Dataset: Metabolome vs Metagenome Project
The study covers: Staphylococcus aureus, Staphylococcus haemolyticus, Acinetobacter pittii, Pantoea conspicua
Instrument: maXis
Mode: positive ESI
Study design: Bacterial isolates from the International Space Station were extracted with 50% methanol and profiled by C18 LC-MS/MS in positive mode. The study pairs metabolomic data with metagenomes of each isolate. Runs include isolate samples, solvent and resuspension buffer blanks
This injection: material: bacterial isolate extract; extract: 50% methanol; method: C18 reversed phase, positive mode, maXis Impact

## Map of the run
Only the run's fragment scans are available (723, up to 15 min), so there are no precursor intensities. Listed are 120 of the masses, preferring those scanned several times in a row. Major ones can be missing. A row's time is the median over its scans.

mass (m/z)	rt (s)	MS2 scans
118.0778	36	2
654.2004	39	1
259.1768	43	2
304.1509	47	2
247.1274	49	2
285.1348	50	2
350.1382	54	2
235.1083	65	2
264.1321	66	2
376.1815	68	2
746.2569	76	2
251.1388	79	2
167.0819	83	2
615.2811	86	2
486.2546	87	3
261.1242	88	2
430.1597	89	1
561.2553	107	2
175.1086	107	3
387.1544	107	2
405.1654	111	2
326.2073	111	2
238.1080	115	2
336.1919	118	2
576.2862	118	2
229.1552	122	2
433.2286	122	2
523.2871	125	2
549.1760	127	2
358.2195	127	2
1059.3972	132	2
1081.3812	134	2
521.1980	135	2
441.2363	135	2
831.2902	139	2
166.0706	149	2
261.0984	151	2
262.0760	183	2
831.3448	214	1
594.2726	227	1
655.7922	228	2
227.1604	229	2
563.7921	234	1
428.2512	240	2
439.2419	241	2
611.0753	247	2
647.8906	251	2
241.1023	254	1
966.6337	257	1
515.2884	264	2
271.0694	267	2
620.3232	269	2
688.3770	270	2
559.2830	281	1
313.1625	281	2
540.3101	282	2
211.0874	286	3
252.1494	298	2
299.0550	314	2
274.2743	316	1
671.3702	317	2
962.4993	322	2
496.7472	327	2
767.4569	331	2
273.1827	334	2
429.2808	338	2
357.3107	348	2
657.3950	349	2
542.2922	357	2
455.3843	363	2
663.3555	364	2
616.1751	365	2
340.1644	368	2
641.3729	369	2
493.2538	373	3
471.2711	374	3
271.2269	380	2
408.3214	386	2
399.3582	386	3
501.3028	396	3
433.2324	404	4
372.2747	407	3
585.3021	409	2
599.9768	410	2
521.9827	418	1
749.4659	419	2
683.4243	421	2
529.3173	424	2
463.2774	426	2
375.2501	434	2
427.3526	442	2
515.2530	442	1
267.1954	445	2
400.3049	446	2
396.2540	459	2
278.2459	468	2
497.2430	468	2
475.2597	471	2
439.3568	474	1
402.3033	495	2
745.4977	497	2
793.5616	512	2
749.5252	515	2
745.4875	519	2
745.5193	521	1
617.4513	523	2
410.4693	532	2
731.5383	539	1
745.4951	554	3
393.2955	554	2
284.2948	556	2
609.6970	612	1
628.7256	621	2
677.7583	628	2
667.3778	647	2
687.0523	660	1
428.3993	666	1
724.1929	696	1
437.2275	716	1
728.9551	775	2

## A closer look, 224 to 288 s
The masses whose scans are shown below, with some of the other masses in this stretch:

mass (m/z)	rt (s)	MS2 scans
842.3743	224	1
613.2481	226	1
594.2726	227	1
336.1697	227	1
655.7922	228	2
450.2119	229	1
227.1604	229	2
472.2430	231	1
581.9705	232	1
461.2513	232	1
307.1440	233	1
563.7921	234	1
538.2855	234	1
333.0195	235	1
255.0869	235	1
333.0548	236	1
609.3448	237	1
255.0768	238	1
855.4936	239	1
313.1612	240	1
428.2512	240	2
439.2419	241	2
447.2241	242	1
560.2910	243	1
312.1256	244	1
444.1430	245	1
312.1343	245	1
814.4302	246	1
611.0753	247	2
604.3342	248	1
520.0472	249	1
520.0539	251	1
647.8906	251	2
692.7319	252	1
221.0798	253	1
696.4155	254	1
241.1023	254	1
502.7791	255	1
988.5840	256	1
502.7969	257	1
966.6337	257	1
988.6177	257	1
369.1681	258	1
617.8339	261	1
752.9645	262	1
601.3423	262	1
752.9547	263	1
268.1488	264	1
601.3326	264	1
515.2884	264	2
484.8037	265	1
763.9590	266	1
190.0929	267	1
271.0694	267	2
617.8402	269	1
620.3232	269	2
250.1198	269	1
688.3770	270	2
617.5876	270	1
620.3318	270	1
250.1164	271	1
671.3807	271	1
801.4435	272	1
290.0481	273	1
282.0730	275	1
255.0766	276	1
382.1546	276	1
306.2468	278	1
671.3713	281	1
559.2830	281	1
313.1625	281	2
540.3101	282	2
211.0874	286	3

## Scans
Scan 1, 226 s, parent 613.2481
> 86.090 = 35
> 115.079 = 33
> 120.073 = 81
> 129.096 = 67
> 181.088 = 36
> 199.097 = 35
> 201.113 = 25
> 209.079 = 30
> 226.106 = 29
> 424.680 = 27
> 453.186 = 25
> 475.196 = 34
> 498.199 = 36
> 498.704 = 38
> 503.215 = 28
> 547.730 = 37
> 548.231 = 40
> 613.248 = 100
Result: Formula: undetermined. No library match.

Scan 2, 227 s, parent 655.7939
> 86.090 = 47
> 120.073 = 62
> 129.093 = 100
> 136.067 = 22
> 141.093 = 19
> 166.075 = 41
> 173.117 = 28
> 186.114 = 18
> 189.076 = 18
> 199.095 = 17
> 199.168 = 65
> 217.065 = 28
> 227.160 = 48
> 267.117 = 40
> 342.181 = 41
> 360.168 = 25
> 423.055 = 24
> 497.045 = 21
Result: Formula: undetermined. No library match.

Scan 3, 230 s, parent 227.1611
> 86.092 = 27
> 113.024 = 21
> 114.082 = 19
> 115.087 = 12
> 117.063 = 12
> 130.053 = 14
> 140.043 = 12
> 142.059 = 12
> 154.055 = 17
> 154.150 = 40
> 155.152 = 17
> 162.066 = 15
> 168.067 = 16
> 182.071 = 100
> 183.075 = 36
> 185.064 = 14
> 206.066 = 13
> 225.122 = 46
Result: Formula: undetermined. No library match.

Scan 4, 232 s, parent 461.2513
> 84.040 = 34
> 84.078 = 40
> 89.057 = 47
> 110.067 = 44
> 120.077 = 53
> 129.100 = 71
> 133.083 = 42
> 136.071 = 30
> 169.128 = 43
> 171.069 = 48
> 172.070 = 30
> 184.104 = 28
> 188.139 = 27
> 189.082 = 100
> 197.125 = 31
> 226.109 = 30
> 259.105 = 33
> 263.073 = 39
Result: Low-mass fragments fit 172.070 C6H10N3O3+. Formula: undetermined. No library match.

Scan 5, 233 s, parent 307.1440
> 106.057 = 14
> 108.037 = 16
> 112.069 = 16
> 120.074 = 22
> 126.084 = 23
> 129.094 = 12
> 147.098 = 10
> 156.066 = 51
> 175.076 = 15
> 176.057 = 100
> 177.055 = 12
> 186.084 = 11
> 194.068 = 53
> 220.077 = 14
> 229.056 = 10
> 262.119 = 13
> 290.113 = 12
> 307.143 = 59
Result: Tentative composition C19H19N2O2+. Much of the strong signal is not assigned to this ion.

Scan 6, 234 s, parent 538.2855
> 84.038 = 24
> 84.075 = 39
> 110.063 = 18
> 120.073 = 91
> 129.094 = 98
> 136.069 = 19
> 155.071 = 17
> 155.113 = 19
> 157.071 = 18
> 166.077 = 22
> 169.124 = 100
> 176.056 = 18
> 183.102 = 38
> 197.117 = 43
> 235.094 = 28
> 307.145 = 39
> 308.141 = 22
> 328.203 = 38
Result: Low-mass fragments fit 155.071 C8H11O3+. Formula: undetermined. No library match.

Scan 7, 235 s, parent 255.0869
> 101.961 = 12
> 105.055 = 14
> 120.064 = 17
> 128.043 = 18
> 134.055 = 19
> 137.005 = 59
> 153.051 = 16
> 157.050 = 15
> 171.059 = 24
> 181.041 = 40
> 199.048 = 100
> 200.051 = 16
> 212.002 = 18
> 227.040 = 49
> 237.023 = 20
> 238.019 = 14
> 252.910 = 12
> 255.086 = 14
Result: Low-mass fragments fit 105.055 C4H9O3+. Formula: undetermined. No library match.

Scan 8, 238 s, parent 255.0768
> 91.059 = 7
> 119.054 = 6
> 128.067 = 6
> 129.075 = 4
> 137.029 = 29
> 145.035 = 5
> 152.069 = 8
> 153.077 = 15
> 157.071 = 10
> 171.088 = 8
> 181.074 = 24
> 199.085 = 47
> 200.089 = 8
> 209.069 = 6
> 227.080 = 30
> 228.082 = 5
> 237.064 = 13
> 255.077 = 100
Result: Tentative composition C14H11N2O3+.

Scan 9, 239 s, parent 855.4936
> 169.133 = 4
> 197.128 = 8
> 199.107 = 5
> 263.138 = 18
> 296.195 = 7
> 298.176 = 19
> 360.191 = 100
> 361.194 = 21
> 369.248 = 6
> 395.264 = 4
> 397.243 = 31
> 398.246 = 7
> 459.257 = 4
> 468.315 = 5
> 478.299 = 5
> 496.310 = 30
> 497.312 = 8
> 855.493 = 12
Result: Tentatively CC(C)C(NC(=O)C(NC(=O)C1CCCN1C(=O)C(N)C(C)O)C(C)C)C(=O)NC(C(=O)N1CCCC1C(=O)N1CCCC1C(=O)NC(Cc1ccccc1)C(=O)O)C(C)C or a related isomer (C43H66N8O10, [M+H]+). Confidence 0.61.
Peak formulas, by exact mass:
  855.493 precursor
  296.195 C15H26N3O3+
  263.138 C14H19N2O3+
  199.107 C9H15N2O3+
  197.128 C10H17N2O2+

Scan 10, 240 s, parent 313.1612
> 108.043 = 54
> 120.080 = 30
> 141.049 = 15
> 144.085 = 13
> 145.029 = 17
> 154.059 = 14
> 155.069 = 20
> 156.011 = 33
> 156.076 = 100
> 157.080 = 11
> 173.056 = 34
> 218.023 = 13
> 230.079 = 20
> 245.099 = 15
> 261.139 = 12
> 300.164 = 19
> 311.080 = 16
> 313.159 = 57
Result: Losses from the precursor: C5H8 to 245.099. Low-mass fragments fit 120.080 C8H10N+. Commonly read as 120.080 (phenylalanine immonium), though other structures fit. Formula: undetermined. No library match.

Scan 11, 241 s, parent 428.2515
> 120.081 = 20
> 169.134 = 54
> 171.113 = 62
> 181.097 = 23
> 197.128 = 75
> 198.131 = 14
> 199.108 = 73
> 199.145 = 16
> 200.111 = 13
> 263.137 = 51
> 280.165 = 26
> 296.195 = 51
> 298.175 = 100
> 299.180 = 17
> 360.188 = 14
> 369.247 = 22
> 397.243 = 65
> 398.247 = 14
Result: Losses from the precursor: C5H8 to 360.188. Low-mass fragments fit 120.081 C8H10N+. Commonly read as 120.081 (phenylalanine immonium), though other structures fit. Formula: undetermined. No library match.

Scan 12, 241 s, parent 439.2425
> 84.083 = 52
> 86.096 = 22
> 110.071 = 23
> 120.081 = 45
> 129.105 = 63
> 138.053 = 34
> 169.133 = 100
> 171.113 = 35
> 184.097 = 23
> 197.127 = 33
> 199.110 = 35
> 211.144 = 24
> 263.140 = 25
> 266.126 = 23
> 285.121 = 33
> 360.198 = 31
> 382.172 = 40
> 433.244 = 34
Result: Low-mass fragments fit 120.081 C8H10N+, 110.071 C5H8N3+, 86.096 C5H12N+. Commonly read as 120.081 (phenylalanine immonium), 110.071 (histidine immonium), 86.096 (leucine or isoleucine immonium), though other structures fit. Formula: undetermined. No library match.

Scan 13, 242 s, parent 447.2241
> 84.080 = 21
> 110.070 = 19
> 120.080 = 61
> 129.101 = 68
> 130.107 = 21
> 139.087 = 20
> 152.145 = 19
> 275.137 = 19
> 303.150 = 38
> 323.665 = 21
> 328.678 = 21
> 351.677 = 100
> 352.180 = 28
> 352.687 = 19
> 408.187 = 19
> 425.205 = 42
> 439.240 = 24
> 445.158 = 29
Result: Low-mass fragments fit 139.087 C7H11N2O+, 120.080 C8H10N+, 84.080 C5H10N+. Commonly read as 120.080 (phenylalanine immonium), 84.080 (lysine or pipecolate immonium), though other structures fit. Formula: undetermined. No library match.

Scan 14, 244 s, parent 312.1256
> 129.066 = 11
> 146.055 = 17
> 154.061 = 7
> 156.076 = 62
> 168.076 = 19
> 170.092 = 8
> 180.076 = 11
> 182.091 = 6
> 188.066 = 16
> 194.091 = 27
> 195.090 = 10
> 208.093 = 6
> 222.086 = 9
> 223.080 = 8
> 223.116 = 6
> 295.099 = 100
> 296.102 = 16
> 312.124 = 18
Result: Losses from the precursor: NH3 to 295.099. Low-mass fragments fit 170.092 C7H12N3O2+, 156.076 C6H10N3O2+, 154.061 C6H8N3O2+. Formula: undetermined. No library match.

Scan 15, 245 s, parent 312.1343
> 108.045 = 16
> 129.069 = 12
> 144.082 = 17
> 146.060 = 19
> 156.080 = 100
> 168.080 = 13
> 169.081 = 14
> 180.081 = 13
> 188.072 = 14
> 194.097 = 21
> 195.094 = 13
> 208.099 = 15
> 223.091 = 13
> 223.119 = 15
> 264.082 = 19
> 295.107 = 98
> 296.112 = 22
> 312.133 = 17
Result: The ion is C17H18N3O3+. Confidence 0.99.
Peak formulas, by exact mass:
  312.133 precursor
  295.107 C17H15N2O3+ (NH3 lost)
  208.099 C14H12N2+•
  194.097 C14H12N+
  180.081 C13H10N+
  168.080 C12H10N+
  156.080 C11H10N+
  146.060 C9H8NO+
  129.069 C10H9+
  108.045 C6H6NO+

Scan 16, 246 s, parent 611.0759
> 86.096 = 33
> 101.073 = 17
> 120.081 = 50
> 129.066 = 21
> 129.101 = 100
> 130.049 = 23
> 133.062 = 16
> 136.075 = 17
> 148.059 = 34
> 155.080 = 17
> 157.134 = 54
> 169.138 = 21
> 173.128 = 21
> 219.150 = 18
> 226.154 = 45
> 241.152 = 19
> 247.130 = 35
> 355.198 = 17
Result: Low-mass fragments fit 157.134 C8H17N2O+, 129.066 C5H9N2O2+, 120.081 C8H10N+, 86.096 C5H12N+. Commonly read as 120.081 (phenylalanine immonium), 86.096 (leucine or isoleucine immonium), though other structures fit. Formula: undetermined. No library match.

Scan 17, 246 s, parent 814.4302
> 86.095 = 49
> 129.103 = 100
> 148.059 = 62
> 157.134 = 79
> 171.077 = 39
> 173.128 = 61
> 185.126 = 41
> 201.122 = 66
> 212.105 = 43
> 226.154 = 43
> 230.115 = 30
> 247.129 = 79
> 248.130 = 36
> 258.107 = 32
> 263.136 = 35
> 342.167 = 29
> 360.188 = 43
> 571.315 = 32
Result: Low-mass fragments fit 157.134 C8H17N2O+. Formula: undetermined. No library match.

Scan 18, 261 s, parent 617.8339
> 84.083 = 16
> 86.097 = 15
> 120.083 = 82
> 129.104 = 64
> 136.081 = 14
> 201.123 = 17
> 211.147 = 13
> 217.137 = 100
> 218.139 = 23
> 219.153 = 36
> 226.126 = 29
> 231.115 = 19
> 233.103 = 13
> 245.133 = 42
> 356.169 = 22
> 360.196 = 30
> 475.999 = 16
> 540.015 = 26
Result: Low-mass fragments fit 86.097 C5H12N+. Formula: undetermined. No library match.

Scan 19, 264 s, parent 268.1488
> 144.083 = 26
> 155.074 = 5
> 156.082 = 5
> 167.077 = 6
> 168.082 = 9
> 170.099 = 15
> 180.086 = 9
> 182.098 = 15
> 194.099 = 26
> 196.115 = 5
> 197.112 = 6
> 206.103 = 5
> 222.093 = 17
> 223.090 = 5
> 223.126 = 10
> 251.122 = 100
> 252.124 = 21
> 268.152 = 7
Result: Losses from the precursor: NH3 to 251.122, CH3NO to 223.126. Ranked ion formulas (unconfirmed): C13H22N3OS+, score 0.75; C9H22N3O6+, score 0.08. The first would be C13H21N3OS as [M+H]+. Under C13H22N3OS+: fragments: 251.122 C13H19N2OS+, 223.126 C12H19N2S+, 223.090 C11H15N2OS+, 222.093 C12H16NOS+, 197.112 C10H17N2S+, 196.115 C11H18NS+, 194.099 C11H16NS+, 170.099 C9H16NS+. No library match.

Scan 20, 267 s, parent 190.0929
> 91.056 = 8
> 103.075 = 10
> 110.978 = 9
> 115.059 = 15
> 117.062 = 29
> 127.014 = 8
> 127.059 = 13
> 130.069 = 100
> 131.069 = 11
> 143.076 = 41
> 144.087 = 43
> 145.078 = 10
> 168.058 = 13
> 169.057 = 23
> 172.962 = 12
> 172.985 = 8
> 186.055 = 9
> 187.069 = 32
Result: Losses from the precursor: CH2O2 to 144.087. Formula: undetermined. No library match.

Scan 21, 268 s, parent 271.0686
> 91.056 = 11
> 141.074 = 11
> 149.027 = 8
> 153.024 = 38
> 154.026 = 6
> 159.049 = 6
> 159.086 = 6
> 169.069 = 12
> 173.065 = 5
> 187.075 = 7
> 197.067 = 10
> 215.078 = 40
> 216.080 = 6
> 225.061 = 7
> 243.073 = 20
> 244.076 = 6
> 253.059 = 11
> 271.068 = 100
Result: Losses from the precursor: H2O to 253.059, CO to 243.073. Formula: undetermined. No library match.

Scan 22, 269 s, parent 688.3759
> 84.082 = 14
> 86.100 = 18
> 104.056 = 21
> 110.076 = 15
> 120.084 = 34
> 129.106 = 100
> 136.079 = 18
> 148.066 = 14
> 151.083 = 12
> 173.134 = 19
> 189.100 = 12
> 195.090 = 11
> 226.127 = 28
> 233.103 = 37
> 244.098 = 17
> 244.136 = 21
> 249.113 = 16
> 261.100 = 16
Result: Formula: undetermined. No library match.

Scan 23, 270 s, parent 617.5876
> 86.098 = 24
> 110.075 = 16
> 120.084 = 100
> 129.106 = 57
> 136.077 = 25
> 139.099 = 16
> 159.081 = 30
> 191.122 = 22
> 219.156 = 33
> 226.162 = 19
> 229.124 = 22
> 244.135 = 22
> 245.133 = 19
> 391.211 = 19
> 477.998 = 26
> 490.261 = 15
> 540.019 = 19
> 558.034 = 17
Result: Formula: undetermined. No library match.

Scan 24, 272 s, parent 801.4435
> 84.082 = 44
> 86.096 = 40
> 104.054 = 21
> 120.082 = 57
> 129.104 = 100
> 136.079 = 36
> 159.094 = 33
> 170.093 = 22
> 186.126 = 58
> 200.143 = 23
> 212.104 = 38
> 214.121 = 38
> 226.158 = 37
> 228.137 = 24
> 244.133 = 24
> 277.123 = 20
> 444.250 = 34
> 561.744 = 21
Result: Low-mass fragments fit 120.082 C8H10N+, 86.096 C5H12N+, 84.082 C5H10N+. Commonly read as 120.082 (phenylalanine immonium), 86.096 (leucine or isoleucine immonium), 84.082 (lysine or pipecolate immonium), though other structures fit. Formula: undetermined. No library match.

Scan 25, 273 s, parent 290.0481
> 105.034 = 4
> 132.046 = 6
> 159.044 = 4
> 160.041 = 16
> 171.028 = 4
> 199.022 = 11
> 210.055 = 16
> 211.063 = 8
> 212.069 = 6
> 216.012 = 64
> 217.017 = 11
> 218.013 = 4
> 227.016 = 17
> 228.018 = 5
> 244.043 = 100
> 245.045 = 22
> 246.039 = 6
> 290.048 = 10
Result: The ion is C14H12NO4S+. Confidence 0.99. Class: Naphthalenes.
Peak formulas, by exact mass:
  290.048 precursor
  244.043 C13H10NO2S+ (CH2O2 lost)
  227.016 C13H7O2S+ (CH5NO2 lost)
  216.012 C11H6NO2S+ (C3H6O2 lost)
  210.055 C13H8NO2+ (CH4O2S lost)
  199.022 C12H7OS+ (C2H5NO3 lost)
  105.034 C7H5O+

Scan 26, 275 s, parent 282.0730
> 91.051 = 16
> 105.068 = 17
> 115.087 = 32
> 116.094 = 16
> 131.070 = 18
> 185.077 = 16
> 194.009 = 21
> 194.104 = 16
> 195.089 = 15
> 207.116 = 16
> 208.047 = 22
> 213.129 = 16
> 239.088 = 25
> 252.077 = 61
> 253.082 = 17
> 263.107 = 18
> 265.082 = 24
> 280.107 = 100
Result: Formula: undetermined. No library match.

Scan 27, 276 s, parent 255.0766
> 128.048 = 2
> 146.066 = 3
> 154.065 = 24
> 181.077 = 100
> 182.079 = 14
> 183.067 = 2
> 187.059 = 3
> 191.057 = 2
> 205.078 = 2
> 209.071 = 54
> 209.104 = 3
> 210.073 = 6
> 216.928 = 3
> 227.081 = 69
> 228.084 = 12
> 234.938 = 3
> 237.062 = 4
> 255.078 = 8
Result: Likely formula C14H10N2O3 ([M+H]+, ion C14H11N2O3+). Confidence 0.98.
Peak formulas, by exact mass:
  255.078 precursor
  227.081 C13H11N2O2+ (CO lost)
  209.071 C13H9N2O+ (CH2O2 lost)
  181.077 C12H9N2+ (C2H2O3 lost)
  154.065 C11H8N+
Possible structures for C14H10N2O3 [M+H]+ (probability):
  15% 9H-Pyrido(3,4-b)indole-3-carboxylic acid, 1-acetyl-, CC(=O)c1nc(C(=O)O)cc2c1[nH]c1ccccc12
  10% O=C(O)c1cc2c([nH]c3ccccc32)c(C=CO)n1 (in silico)
  75% other

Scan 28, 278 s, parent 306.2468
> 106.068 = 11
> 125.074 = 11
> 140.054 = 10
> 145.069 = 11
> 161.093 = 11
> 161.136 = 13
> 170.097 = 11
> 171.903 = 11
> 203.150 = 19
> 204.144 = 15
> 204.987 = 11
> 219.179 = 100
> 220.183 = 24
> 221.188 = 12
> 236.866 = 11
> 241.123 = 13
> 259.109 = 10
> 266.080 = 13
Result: Formula: undetermined. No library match.

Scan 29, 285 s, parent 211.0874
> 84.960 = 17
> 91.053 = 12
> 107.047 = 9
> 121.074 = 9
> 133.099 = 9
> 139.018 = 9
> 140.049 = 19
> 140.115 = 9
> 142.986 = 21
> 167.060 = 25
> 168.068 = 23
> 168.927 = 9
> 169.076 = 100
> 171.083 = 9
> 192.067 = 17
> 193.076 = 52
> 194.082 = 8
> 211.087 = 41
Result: Likely formula C13H10N2O ([M+H]+, ion C13H11N2O+). Confidence 0.82.
Peak formulas, by exact mass:
  211.087 precursor
  193.076 C13H9N2+ (H2O lost)
  192.067 C13H8N2+•
  169.076 C11H9N2+ (C2H2O lost)
  168.068 C11H8N2+•
  167.060 C11H7N2+ (C2H4O lost)
  140.049 C10H6N+ (C3H5NO lost)
Possible structures for C13H10N2O [M+H]+ (probability):
  32% 1-acetyl beta carboline, CC(=O)c1nccc2c1[nH]c1ccccc12
  68% other

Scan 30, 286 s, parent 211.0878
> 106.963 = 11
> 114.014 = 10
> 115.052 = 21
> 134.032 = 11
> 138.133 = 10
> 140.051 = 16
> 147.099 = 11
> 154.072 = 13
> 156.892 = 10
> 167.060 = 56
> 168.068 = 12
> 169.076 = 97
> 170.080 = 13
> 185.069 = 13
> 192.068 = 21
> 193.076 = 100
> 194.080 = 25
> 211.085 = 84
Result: Likely formula C13H10N2O ([M+H]+, ion C13H11N2O+). This scan alone may not settle the call. Confidence 0.81.
Peak formulas, by exact mass:
  211.085 precursor
  193.076 C13H9N2+ (H2O lost)
  192.068 C13H8N2+•
  169.076 C11H9N2+ (C2H2O lost)
  168.068 C11H8N2+•
  167.060 C11H7N2+ (C2H4O lost)
Possible structures for C13H10N2O [M+H]+ (probability):
  23% 1-acetyl beta carboline, CC(=O)c1nccc2c1[nH]c1ccccc12
  77% other

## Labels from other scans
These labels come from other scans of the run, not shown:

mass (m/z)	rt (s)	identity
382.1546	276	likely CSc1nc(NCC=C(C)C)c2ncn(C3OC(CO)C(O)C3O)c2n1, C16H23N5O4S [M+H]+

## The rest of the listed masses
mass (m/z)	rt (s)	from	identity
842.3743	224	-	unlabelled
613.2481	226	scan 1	unlabelled
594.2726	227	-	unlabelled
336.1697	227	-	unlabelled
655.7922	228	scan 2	unlabelled
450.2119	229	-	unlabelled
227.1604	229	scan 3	unlabelled
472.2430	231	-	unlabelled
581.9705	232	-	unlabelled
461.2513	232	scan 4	unlabelled
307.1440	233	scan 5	tentatively C19H19N2O2+ (the spectrum may be mixed)
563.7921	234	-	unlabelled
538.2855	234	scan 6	unlabelled
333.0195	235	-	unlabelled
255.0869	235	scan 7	unlabelled
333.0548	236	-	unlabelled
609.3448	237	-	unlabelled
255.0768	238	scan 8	tentatively C14H11N2O3+
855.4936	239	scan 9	tentatively CC(C)C(NC(=O)C(NC(=O)C1CCCN1C(=O)C(N)C(C)O)C(C)C)C(=O)NC(C(=O)N1CCCC1C(=O)N1CCCC1C(=O)NC(Cc1ccccc1)C(=O)O)C(C)C or an isomer, C43H66N8O10 [M+H]+
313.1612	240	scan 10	unlabelled
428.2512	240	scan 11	unlabelled
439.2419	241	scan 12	unlabelled
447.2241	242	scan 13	unlabelled
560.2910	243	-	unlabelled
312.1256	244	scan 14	unlabelled
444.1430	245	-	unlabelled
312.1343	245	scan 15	C17H18N3O3+
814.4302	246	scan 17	unlabelled
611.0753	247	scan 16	unlabelled
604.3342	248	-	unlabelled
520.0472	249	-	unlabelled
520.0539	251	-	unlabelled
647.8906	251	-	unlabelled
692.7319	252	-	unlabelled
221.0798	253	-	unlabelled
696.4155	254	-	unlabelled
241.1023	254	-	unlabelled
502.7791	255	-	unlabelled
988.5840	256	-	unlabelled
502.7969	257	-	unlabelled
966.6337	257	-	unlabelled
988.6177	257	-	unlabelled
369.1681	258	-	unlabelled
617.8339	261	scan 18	unlabelled
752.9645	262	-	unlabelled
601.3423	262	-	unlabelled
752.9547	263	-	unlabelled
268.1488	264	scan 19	unlabelled
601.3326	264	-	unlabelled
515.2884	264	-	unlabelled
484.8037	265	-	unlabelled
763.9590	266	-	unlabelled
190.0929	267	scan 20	unlabelled
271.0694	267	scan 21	unlabelled
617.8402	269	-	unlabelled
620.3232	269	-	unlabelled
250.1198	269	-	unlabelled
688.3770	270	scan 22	unlabelled
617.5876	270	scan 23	unlabelled
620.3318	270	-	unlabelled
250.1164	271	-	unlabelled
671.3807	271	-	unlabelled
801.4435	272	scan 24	unlabelled
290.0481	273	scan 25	C14H12NO4S+
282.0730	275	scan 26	unlabelled
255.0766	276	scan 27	probably C14H10N2O3 [M+H]+
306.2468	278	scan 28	unlabelled
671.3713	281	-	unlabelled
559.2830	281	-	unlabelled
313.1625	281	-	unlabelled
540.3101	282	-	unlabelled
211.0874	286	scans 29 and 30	probably C13H10N2O [M+H]+